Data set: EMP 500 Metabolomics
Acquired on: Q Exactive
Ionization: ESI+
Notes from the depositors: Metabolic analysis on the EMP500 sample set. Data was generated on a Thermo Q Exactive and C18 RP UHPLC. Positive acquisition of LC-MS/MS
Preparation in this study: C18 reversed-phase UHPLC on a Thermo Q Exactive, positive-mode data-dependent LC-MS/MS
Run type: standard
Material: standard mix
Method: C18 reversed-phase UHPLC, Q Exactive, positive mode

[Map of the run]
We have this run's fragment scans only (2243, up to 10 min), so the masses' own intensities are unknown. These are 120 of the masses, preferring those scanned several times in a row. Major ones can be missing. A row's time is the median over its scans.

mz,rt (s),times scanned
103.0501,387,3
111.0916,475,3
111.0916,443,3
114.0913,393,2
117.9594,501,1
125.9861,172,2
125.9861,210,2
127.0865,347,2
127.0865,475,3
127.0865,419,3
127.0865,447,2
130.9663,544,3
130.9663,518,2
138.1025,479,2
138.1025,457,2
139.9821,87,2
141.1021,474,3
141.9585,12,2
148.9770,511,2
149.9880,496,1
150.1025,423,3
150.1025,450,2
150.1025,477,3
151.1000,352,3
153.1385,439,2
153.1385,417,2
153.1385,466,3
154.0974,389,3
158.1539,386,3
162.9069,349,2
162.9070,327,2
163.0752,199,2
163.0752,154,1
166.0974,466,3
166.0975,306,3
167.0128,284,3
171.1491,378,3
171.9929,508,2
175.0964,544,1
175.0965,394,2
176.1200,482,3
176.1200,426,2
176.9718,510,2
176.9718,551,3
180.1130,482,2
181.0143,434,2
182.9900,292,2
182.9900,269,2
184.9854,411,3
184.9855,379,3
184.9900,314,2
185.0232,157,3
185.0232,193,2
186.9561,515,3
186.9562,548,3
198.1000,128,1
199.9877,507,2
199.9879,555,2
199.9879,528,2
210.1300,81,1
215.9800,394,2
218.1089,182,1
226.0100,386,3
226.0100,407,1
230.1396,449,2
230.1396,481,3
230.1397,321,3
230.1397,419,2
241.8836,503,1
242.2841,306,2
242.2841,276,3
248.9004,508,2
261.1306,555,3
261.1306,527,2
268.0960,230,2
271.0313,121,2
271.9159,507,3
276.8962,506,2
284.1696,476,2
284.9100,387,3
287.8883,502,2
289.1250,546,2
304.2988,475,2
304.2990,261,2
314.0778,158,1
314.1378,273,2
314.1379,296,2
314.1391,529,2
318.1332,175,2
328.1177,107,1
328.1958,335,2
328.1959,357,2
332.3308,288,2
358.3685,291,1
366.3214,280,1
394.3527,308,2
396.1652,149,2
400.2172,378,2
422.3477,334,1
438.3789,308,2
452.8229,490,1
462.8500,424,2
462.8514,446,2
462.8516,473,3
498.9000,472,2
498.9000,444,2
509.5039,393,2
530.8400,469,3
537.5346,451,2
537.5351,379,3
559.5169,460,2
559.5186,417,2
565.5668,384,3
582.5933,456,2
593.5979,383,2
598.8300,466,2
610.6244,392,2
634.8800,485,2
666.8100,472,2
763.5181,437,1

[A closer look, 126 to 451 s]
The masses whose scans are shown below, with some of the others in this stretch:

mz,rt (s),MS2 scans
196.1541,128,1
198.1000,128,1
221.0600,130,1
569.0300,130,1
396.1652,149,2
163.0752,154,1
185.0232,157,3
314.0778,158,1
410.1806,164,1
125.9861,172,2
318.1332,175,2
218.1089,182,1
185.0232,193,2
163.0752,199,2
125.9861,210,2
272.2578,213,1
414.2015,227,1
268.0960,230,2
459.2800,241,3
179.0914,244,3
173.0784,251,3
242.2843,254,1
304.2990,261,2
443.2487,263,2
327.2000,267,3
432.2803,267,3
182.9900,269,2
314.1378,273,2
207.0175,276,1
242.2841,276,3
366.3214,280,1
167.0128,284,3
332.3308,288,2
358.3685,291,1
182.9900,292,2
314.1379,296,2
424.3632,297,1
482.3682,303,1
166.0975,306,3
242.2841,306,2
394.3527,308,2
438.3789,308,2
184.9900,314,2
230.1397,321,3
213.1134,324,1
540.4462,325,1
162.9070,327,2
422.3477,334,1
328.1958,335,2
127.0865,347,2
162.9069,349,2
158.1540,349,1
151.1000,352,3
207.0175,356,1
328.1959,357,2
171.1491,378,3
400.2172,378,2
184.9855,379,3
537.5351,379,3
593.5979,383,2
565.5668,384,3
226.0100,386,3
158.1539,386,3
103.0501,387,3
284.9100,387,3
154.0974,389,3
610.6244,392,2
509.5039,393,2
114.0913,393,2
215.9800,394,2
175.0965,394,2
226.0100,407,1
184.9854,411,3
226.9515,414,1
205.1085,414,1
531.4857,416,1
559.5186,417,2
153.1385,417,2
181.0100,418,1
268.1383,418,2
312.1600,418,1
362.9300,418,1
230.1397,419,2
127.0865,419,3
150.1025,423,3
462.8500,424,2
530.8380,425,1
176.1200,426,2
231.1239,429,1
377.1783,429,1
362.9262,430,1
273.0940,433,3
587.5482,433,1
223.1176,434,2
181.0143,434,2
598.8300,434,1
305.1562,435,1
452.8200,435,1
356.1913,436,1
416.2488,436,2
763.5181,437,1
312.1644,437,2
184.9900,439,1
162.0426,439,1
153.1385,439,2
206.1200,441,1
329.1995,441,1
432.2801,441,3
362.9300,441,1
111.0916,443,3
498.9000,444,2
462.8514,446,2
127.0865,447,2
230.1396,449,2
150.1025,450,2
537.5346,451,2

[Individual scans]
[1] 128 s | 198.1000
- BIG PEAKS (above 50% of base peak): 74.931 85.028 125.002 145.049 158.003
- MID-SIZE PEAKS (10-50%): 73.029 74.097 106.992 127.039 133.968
Small ions: 127.039 C6H7O3+, 74.097 C4H12N+. Formula: undetermined. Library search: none.

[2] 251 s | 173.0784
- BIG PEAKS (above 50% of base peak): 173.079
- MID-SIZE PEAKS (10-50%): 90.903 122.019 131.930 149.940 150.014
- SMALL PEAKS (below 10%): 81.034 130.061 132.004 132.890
Tentative composition C6H14NaO4+. A better scan would help confirm this. Some main peaks are unassigned, so the spectrum may be mixed.

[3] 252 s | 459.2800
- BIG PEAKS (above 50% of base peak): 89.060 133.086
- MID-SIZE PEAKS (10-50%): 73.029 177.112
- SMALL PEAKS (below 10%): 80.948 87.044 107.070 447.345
[M+H]+ of C20H42O11; best candidate, uncertain: decaethylene glycol, OCCOCCOCCOCCOCCOCCOCCOCCOCCOCCO. Estimated probability 0.67.
Assigned peaks:
  73.029: C3H5O2+
  87.044: C4H7O2+
  89.060: C4H9O2+
  177.112: C8H17O4+
Candidates for C20H42O11 [M+H]+, with the chance of each:
  0.67 decaethylene glycol, OCCOCCOCCOCCOCCOCCOCCOCCOCCOCCO
  0.33 not listed

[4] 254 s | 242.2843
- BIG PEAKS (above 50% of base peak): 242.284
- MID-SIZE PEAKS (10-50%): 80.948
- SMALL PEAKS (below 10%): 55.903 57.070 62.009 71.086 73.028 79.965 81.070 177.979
Composition C16H36N+; not identified further.

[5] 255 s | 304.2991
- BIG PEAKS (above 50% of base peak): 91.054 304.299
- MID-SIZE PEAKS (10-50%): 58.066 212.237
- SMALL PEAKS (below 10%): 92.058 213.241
Likely Benzododecinium, CCCCCCCCCCCC[N+](C)(C)Cc1ccccc1 or a close isomer (C21H38N, [M]+). Estimated probability 0.70.
Assigned peaks:
  58.066: C3H8N+
  91.054: C7H7+
  212.237: C14H30N+ (loss of C7H8)
  304.299: precursor

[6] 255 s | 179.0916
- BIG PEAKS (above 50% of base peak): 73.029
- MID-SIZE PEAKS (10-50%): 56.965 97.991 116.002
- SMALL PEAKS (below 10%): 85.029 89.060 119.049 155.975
Tentative composition C7H15O5+. Estimated probability 0.63.
Assigned peaks:
  73.029: C3H5O2+
  89.060: C4H9O2+ (loss of C3H6O3)
Candidates for C7H14O5 [M+H]+, with the chance of each:
  0.40 2-[2-(2-hydroxyethoxy)ethoxy]ethyl formate, O=COCCOCCOCCO
  0.60 not listed

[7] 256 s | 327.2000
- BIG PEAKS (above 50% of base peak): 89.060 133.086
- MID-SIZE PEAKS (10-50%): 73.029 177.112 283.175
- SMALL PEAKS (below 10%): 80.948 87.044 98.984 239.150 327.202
Likely heptaethylene glycol, OCCOCCOCCOCCOCCOCCOCCO (C14H30O8, [M+H]+). Estimated probability 0.74.
Assigned peaks:
  73.029: C3H5O2+
  87.044: C4H7O2+
  89.060: C4H9O2+ from *CCOCCO
  177.112: C8H17O4+ from *CCOCCOCCOCCO
  283.175: C12H27O7+ (loss of C2H4O)
  327.202: precursor
Candidates for C14H30O8 [M+H]+, with the chance of each:
  0.74 heptaethylene glycol, OCCOCCOCCOCCOCCOCCOCCO
  0.26 not listed

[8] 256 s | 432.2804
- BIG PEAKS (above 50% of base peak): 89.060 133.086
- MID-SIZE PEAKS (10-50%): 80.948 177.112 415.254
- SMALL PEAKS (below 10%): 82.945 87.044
Likely Nonaethylene glycol, OCCOCCOCCOCCOCCOCCOCCOCCOCCO (C18H38O10, [M+NH4]+). Estimated probability 0.87.
Assigned peaks:
  87.044: C4H7O2+
  89.060: C4H9O2+ from *CCOCCO
  177.112: C8H17O4+ from *CCOCCOCCOCCO
  415.254: C18H39O10+ (loss of NH3)
Candidates for C18H38O10 [M+NH4]+, with the chance of each:
  0.87 Nonaethylene glycol, OCCOCCOCCOCCOCCOCCOCCOCCOCCO
  0.13 not listed

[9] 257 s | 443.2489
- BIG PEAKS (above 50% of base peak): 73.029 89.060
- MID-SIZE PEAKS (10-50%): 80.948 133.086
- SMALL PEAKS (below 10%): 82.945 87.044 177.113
Likely formula C19H38O11 ([M+H]+, ion C19H39O11+). Estimated probability 0.76.
Assigned peaks:
  73.029: C3H5O2+
  89.060: C4H9O2+
Candidates for C19H38O11 [M+H]+, with the chance of each:
  0.17 O=COCCOCCOCCOCCOCCOCCOCCOCCOCCO (in silico)
  0.05 O=C(O)CCOCCOCCOCCOCCOCCOCCOCCOCCO
  0.78 not listed

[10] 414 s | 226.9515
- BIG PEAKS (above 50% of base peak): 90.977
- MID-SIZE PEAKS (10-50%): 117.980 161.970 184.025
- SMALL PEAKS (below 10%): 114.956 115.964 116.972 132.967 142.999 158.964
Likely salt cluster ion. Estimated probability 0.80.

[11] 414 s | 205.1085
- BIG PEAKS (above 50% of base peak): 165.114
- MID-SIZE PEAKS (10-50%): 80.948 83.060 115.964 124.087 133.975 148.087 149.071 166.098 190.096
Tentative composition C10H13N4O+. Estimated probability 0.51.
Assigned peaks:
  83.060: C4H7N2+
  124.087: C6H10N3+ (loss of C4H3NO)
  148.087: C8H10N3+ (loss of C2H3NO)
  149.071: C8H9N2O+ (loss of C2H4N2)
  166.098: C8H12N3O+ (loss of C2HN)

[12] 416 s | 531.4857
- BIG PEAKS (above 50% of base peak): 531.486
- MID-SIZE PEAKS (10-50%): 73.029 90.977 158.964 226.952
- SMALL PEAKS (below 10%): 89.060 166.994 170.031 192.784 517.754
Composition C32H64N2NaO2+; not identified further. This ion alone may not settle the call.

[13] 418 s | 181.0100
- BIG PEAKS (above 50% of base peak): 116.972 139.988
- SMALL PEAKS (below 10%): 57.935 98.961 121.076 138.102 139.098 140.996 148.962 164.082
Likely inorganic or metal-containing ion. A better scan would help confirm this. Estimated probability 0.78.

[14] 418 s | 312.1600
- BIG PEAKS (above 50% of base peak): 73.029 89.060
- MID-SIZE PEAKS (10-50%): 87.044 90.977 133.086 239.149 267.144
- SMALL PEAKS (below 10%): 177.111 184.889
Small ions: 89.060 C4H9O2+, 87.044 C4H7O2+, 73.029 C3H5O2+. Formula: undetermined. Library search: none.

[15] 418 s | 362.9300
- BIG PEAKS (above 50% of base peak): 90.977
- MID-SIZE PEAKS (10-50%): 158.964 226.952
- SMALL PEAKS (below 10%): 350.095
Likely salt cluster ion. Estimated probability 0.97.

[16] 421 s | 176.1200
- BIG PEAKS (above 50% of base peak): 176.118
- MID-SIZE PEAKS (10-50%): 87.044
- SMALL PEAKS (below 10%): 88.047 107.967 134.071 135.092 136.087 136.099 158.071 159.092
Likely formula C10H13N3 ([M+H]+, ion C10H14N3+).

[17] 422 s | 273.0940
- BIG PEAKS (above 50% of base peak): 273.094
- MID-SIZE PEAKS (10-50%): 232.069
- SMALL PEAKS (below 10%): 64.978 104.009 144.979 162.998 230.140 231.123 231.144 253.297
Tentative composition C10H18NaO7+. This ion alone may not settle the call.

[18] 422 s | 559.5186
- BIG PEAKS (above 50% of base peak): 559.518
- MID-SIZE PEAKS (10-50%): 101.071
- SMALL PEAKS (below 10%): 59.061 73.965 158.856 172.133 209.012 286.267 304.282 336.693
[M+Na]+ of C34H68N2O2; a weak lead is N-[2-(hexadecanoylamino)ethyl]hexadecanamide, CCCCCCCCCCCCCCCC(=O)NCCNC(=O)CCCCCCCCCCCCCCC or something close to it. Estimated probability 0.57. Class: Fatty Acyls. This ion alone may not settle the call.
Assigned peaks:
  59.061: C2H7N2+
  101.071: C4H9N2O+
  172.133: C9H18NO2+
  559.518: precursor

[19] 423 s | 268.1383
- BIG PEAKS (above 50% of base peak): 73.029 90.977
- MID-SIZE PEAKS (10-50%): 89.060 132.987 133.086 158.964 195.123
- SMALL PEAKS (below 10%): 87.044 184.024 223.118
Likely formula C10H18O7 ([M+NH4]+, ion C10H22NO7+). A better scan would help confirm this. Estimated probability 0.90.
Assigned peaks:
  73.029: C3H5O2+
  87.044: C4H7O2+
  89.060: C4H9O2+
  195.123: C8H19O5+ (loss of C2H3NO2)
  223.118: C9H19O6+ (loss of CH3NO)
Candidates for C10H18O7 [M+NH4]+, with the chance of each:
  0.40 2-[2-[2-(2-formyloxyethoxy)ethoxy]ethoxy]ethyl formate, O=COCCOCCOCCOCCOC=O
  0.05 O=CC(=O)OCCOCCOCCOCCO (in silico)
  0.55 not listed

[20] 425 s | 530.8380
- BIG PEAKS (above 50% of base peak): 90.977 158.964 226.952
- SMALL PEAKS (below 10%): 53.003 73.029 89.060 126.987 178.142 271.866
Reads as salt cluster ion (C5H9O12Cl2Na7K+). Estimated probability 0.85.

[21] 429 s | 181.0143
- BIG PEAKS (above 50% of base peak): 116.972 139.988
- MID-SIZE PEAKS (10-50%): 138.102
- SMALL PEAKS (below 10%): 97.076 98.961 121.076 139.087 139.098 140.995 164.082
Reads as nickel adduct ion (NiC6H9N3+). Estimated probability 0.54.

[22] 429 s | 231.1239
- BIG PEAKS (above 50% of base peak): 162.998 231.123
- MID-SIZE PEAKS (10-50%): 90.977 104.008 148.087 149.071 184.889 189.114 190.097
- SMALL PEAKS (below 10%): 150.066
Composition C12H15N4O+; not identified further. A better scan would help confirm this.

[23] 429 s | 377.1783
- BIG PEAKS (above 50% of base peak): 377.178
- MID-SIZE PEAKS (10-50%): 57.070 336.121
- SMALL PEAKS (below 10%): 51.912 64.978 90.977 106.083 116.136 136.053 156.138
Composition C15H30NaO9+; not identified further. This ion alone may not settle the call.

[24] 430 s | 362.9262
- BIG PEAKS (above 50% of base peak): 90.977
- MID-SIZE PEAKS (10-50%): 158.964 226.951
Likely salt cluster ion. Estimated probability 0.94.

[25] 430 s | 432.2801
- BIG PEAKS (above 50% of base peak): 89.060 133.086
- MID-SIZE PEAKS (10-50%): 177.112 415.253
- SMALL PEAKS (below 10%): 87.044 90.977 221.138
Likely Nonaethylene glycol, OCCOCCOCCOCCOCCOCCOCCOCCOCCO (C18H38O10, [M+NH4]+). Estimated probability 0.88. Class: Organooxygen compounds.
Assigned peaks:
  87.044: C4H7O2+
  89.060: C4H9O2+ from *CCOCCO
  177.112: C8H17O4+ from *CCOCCOCCOCCO
  415.253: C18H39O10+ (loss of NH3)
Candidates for C18H38O10 [M+NH4]+, with the chance of each:
  0.88 Nonaethylene glycol, OCCOCCOCCOCCOCCOCCOCCOCCOCCO
  0.12 not listed

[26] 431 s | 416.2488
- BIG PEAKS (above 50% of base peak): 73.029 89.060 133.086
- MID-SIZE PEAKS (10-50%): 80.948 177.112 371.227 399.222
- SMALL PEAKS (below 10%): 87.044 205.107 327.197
Likely formula C17H34O10 ([M+NH4]+, ion C17H38NO10+). Estimated probability 0.89.
Assigned peaks:
  73.029: C3H5O2+
  89.060: C4H9O2+
  177.112: C8H17O4+
  371.227: C16H35O9+ (loss of CH3NO)
  399.222: C17H35O10+ (loss of NH3)
Candidates for C17H34O10 [M+NH4]+, with the chance of each:
  0.21 O=COCCOCCOCCOCCOCCOCCOCCOCCO (in silico)
  0.79 not listed

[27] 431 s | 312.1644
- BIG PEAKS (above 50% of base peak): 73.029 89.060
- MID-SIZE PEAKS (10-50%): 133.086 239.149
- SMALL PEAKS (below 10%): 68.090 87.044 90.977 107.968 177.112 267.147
Likely formula C12H22O8 ([M+NH4]+, ion C12H26NO8+). Estimated probability 0.75.
Assigned peaks:
  73.029: C3H5O2+
  89.060: C4H9O2+
  239.149: C10H23O6+ (loss of C2H3NO2)
Candidates for C12H22O8 [M+NH4]+, with the chance of each:
  0.18 O=COCCOCCOCCOCCOCCOC=O (in silico)
  0.82 not listed

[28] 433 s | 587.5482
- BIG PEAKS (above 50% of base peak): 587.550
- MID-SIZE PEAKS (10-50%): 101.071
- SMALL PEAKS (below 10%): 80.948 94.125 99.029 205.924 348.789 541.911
Tentative composition C36H72N2NaO2+. This ion alone may not settle the call.

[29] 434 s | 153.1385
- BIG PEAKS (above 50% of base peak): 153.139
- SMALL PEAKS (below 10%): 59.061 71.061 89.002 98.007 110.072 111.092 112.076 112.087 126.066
Tentative composition C9H17N2+.

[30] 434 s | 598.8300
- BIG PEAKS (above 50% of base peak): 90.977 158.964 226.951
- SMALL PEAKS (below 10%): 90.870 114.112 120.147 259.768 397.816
Likely inorganic or metal-containing ion. Estimated probability 0.80.

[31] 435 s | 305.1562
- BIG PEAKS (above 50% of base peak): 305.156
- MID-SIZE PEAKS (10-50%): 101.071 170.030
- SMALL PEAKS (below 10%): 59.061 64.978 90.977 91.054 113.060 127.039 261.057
Composition C12H26NaO7+; not identified further. This ion alone may not settle the call.

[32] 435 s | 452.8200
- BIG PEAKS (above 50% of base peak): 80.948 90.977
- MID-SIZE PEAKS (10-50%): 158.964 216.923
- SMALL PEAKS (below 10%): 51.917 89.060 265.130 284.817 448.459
Likely inorganic or metal-containing ion. Estimated probability 0.80.

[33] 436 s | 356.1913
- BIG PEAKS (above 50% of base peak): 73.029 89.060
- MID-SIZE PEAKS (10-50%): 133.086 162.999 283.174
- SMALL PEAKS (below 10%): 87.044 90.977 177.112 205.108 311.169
Tentative composition C14H30NO9+. Estimated probability 0.51.
Assigned peaks:
  73.029: C3H5O2+
  87.044: C4H7O2+
  89.060: C4H9O2+
  177.112: C8H17O4+
  205.108: C9H17O5+
  283.174: C12H27O7+ (loss of C2H3NO2)
  311.169: C13H27O8+ (loss of CH3NO)
Candidates for C14H26O9 [M+NH4]+, with the chance of each:
  0.09 O=COCCOCCOCCOCCOCCOCCOC=O (in silico)
  0.04 O=C(O)CCOCCOCCOCCOCCOCCC(=O)O
  0.87 not listed

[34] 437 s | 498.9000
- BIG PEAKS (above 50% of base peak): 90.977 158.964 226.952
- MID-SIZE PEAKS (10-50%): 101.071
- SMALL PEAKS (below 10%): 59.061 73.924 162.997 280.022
Likely salt cluster ion. Estimated probability 0.96.

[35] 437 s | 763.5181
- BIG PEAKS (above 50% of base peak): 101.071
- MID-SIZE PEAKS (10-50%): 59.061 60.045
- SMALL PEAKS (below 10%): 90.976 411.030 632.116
Small ions: 101.071 C4H9N2O+, 60.045 C2H6NO+, 59.061 C2H7N2+. Formula: undetermined. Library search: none.

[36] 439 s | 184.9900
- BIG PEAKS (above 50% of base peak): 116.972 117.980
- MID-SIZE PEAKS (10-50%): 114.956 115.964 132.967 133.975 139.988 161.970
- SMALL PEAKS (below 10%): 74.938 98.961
Likely inorganic or metal-containing ion. Estimated probability 0.80.

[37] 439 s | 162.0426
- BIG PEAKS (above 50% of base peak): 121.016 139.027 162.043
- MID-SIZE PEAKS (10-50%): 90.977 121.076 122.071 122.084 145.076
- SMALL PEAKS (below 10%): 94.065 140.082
Formula: undetermined. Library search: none.

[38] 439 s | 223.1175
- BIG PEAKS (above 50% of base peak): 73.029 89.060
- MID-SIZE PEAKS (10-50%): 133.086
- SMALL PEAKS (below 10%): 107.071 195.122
[M+H]+ of C9H18O6; best candidate, uncertain: 2-[2-[2-(2-hydroxyethoxy)ethoxy]ethoxy]ethyl formate, O=COCCOCCOCCOCCO. Estimated probability 0.54.
Assigned peaks:
  73.029: C3H5O2+
  89.060: C4H9O2+
  195.122: C8H19O5+ (loss of CO)
Candidates for C9H18O6 [M+H]+, with the chance of each:
  0.54 2-[2-[2-(2-hydroxyethoxy)ethoxy]ethoxy]ethyl formate, O=COCCOCCOCCOCCO
  0.46 not listed

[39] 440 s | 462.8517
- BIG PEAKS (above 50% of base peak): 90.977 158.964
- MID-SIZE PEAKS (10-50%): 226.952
Reads as salt cluster ion (C4H8O10Cl2Na6K+). Estimated probability 0.87.

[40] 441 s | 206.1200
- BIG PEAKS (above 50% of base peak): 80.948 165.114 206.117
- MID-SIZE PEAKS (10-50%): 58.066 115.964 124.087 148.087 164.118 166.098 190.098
Small ions: 58.066 C3H8N+. Formula: undetermined. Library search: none.

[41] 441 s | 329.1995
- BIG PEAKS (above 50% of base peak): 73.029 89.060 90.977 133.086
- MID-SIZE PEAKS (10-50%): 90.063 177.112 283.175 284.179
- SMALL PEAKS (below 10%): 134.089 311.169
[M+NH4]+ of C13H26O8; best candidate, uncertain: O=COCCOCCOCCOCCOCCOCCO. The selected precursor is its M+1 isotope peak. Estimated probability 0.61.

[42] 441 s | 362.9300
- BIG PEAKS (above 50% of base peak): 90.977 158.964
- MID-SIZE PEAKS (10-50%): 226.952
Likely salt cluster ion. Estimated probability 0.97.

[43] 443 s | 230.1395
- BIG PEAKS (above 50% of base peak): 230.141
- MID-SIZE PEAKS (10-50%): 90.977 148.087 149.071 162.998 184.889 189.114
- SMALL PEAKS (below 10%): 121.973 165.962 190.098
Tentative composition C12H16N5+. A better scan would help confirm this.

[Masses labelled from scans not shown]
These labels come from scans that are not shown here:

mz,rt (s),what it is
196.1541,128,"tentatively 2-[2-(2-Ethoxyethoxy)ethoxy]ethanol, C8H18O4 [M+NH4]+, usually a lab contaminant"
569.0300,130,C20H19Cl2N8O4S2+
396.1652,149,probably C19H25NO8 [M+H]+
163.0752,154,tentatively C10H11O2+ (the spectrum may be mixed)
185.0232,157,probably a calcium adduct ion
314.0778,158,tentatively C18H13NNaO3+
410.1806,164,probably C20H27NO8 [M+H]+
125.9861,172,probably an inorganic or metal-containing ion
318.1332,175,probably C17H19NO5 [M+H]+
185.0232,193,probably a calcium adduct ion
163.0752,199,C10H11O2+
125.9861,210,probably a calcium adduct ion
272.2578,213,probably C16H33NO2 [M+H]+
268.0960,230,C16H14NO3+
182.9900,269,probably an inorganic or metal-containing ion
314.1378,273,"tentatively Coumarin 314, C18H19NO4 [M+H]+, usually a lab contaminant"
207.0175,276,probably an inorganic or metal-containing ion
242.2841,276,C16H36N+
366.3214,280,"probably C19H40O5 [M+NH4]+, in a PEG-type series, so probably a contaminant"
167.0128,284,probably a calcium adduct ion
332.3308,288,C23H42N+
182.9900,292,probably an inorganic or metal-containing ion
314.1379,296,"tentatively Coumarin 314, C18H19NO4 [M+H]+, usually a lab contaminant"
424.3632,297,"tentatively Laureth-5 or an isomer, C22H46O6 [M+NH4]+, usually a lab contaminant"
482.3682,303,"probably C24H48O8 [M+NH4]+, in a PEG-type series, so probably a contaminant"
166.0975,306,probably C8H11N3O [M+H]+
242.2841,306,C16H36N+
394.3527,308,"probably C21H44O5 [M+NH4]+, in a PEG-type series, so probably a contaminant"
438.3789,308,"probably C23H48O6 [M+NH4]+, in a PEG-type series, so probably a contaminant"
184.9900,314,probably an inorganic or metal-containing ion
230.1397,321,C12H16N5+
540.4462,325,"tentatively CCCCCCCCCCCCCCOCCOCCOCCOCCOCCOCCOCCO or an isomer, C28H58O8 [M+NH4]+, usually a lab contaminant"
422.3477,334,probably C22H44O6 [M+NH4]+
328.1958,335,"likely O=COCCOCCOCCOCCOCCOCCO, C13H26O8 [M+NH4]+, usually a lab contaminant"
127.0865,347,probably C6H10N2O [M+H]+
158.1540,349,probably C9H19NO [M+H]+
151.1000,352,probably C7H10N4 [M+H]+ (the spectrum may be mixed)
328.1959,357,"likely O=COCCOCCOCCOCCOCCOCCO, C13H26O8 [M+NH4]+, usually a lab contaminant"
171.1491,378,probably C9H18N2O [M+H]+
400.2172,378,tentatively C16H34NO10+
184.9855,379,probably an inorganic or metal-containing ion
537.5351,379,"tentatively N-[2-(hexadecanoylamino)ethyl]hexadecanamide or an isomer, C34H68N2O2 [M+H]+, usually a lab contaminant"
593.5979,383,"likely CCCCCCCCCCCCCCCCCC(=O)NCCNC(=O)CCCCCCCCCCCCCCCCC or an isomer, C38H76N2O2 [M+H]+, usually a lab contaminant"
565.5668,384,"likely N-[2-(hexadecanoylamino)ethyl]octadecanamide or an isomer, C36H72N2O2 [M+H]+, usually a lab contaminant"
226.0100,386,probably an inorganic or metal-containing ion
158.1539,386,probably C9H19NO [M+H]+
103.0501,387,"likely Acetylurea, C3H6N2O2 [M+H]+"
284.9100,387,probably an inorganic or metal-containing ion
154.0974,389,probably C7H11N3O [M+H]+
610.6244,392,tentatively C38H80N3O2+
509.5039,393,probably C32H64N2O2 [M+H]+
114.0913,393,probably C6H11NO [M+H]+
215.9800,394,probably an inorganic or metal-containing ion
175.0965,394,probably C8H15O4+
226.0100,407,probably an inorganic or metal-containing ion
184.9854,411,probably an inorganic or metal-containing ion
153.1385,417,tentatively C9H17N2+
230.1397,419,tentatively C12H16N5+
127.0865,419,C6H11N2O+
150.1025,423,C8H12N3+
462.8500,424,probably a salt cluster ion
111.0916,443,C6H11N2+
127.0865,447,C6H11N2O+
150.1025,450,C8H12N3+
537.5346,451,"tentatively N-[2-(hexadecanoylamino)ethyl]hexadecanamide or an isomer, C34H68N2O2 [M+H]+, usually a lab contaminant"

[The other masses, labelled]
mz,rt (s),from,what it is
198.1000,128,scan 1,unknown
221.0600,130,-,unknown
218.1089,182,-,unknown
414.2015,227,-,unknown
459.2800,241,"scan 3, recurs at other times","tentatively decaethylene glycol, C20H42O11 [M+H]+, usually a lab contaminant (perhaps background, or a peak's tail)"
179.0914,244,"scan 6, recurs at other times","tentatively C7H15O5+ (perhaps background, or a peak's tail)"
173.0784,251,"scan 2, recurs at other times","tentatively C6H14NaO4+ (the spectrum may be mixed) (perhaps background, or a peak's tail)"
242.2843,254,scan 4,probably C16H36N+
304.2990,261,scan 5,"likely Benzododecinium or an isomer, C21H38N [M]+, usually a lab contaminant"
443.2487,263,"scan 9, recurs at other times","probably C19H38O11 [M+H]+ (perhaps background, or a peak's tail)"
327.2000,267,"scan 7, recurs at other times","likely heptaethylene glycol, C14H30O8 [M+H]+, usually a lab contaminant (perhaps background, or a peak's tail)"
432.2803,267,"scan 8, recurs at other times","likely Nonaethylene glycol, C18H38O10 [M+NH4]+, usually a lab contaminant (perhaps background, or a peak's tail)"
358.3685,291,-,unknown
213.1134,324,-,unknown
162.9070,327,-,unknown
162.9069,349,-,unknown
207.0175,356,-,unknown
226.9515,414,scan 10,probably a salt cluster ion
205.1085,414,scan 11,tentatively C10H13N4O+
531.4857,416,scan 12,probably C32H64N2NaO2+
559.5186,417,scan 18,"tentatively N-[2-(hexadecanoylamino)ethyl]hexadecanamide or an isomer, C34H68N2O2 [M+Na]+, usually a lab contaminant"
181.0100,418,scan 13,probably an inorganic or metal-containing ion
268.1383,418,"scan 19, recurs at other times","probably C10H18O7 [M+NH4]+ (perhaps background, or a peak's tail)"
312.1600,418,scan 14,unknown
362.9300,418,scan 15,probably a salt cluster ion
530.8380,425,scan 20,probably a salt cluster ion
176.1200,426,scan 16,probably C10H13N3 [M+H]+
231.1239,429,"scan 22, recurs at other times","probably C12H15N4O+ (perhaps background, or a peak's tail)"
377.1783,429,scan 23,probably C15H30NaO9+
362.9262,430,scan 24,probably a salt cluster ion
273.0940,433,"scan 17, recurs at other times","tentatively C10H18NaO7+ (perhaps background, or a peak's tail)"
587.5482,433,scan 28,tentatively C36H72N2NaO2+
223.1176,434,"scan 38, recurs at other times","tentatively 2-[2-[2-(2-hydroxyethoxy)ethoxy]ethoxy]ethyl formate, C9H18O6 [M+H]+, usually a lab contaminant (perhaps background, or a peak's tail)"
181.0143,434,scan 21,probably a nickel adduct ion
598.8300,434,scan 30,probably an inorganic or metal-containing ion
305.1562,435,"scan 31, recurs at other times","probably C12H26NaO7+ (perhaps background, or a peak's tail)"
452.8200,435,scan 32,probably an inorganic or metal-containing ion
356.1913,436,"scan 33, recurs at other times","tentatively C14H30NO9+ (perhaps background, or a peak's tail)"
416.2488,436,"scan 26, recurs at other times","probably C17H34O10 [M+NH4]+ (perhaps background, or a peak's tail)"
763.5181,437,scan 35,unknown
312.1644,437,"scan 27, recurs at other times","probably C12H22O8 [M+NH4]+ (perhaps background, or a peak's tail)"
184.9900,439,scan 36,probably an inorganic or metal-containing ion
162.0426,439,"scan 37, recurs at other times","unknown (perhaps background, or a peak's tail)"
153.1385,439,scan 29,tentatively C9H17N2+
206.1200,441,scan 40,unknown
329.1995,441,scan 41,perhaps an isotope peak of C13H30NO8+
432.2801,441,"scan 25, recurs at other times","likely Nonaethylene glycol, C18H38O10 [M+NH4]+, usually a lab contaminant (perhaps background, or a peak's tail)"
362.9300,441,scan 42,probably a salt cluster ion
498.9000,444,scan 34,probably a salt cluster ion
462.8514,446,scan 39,probably a salt cluster ion
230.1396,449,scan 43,tentatively C12H16N5+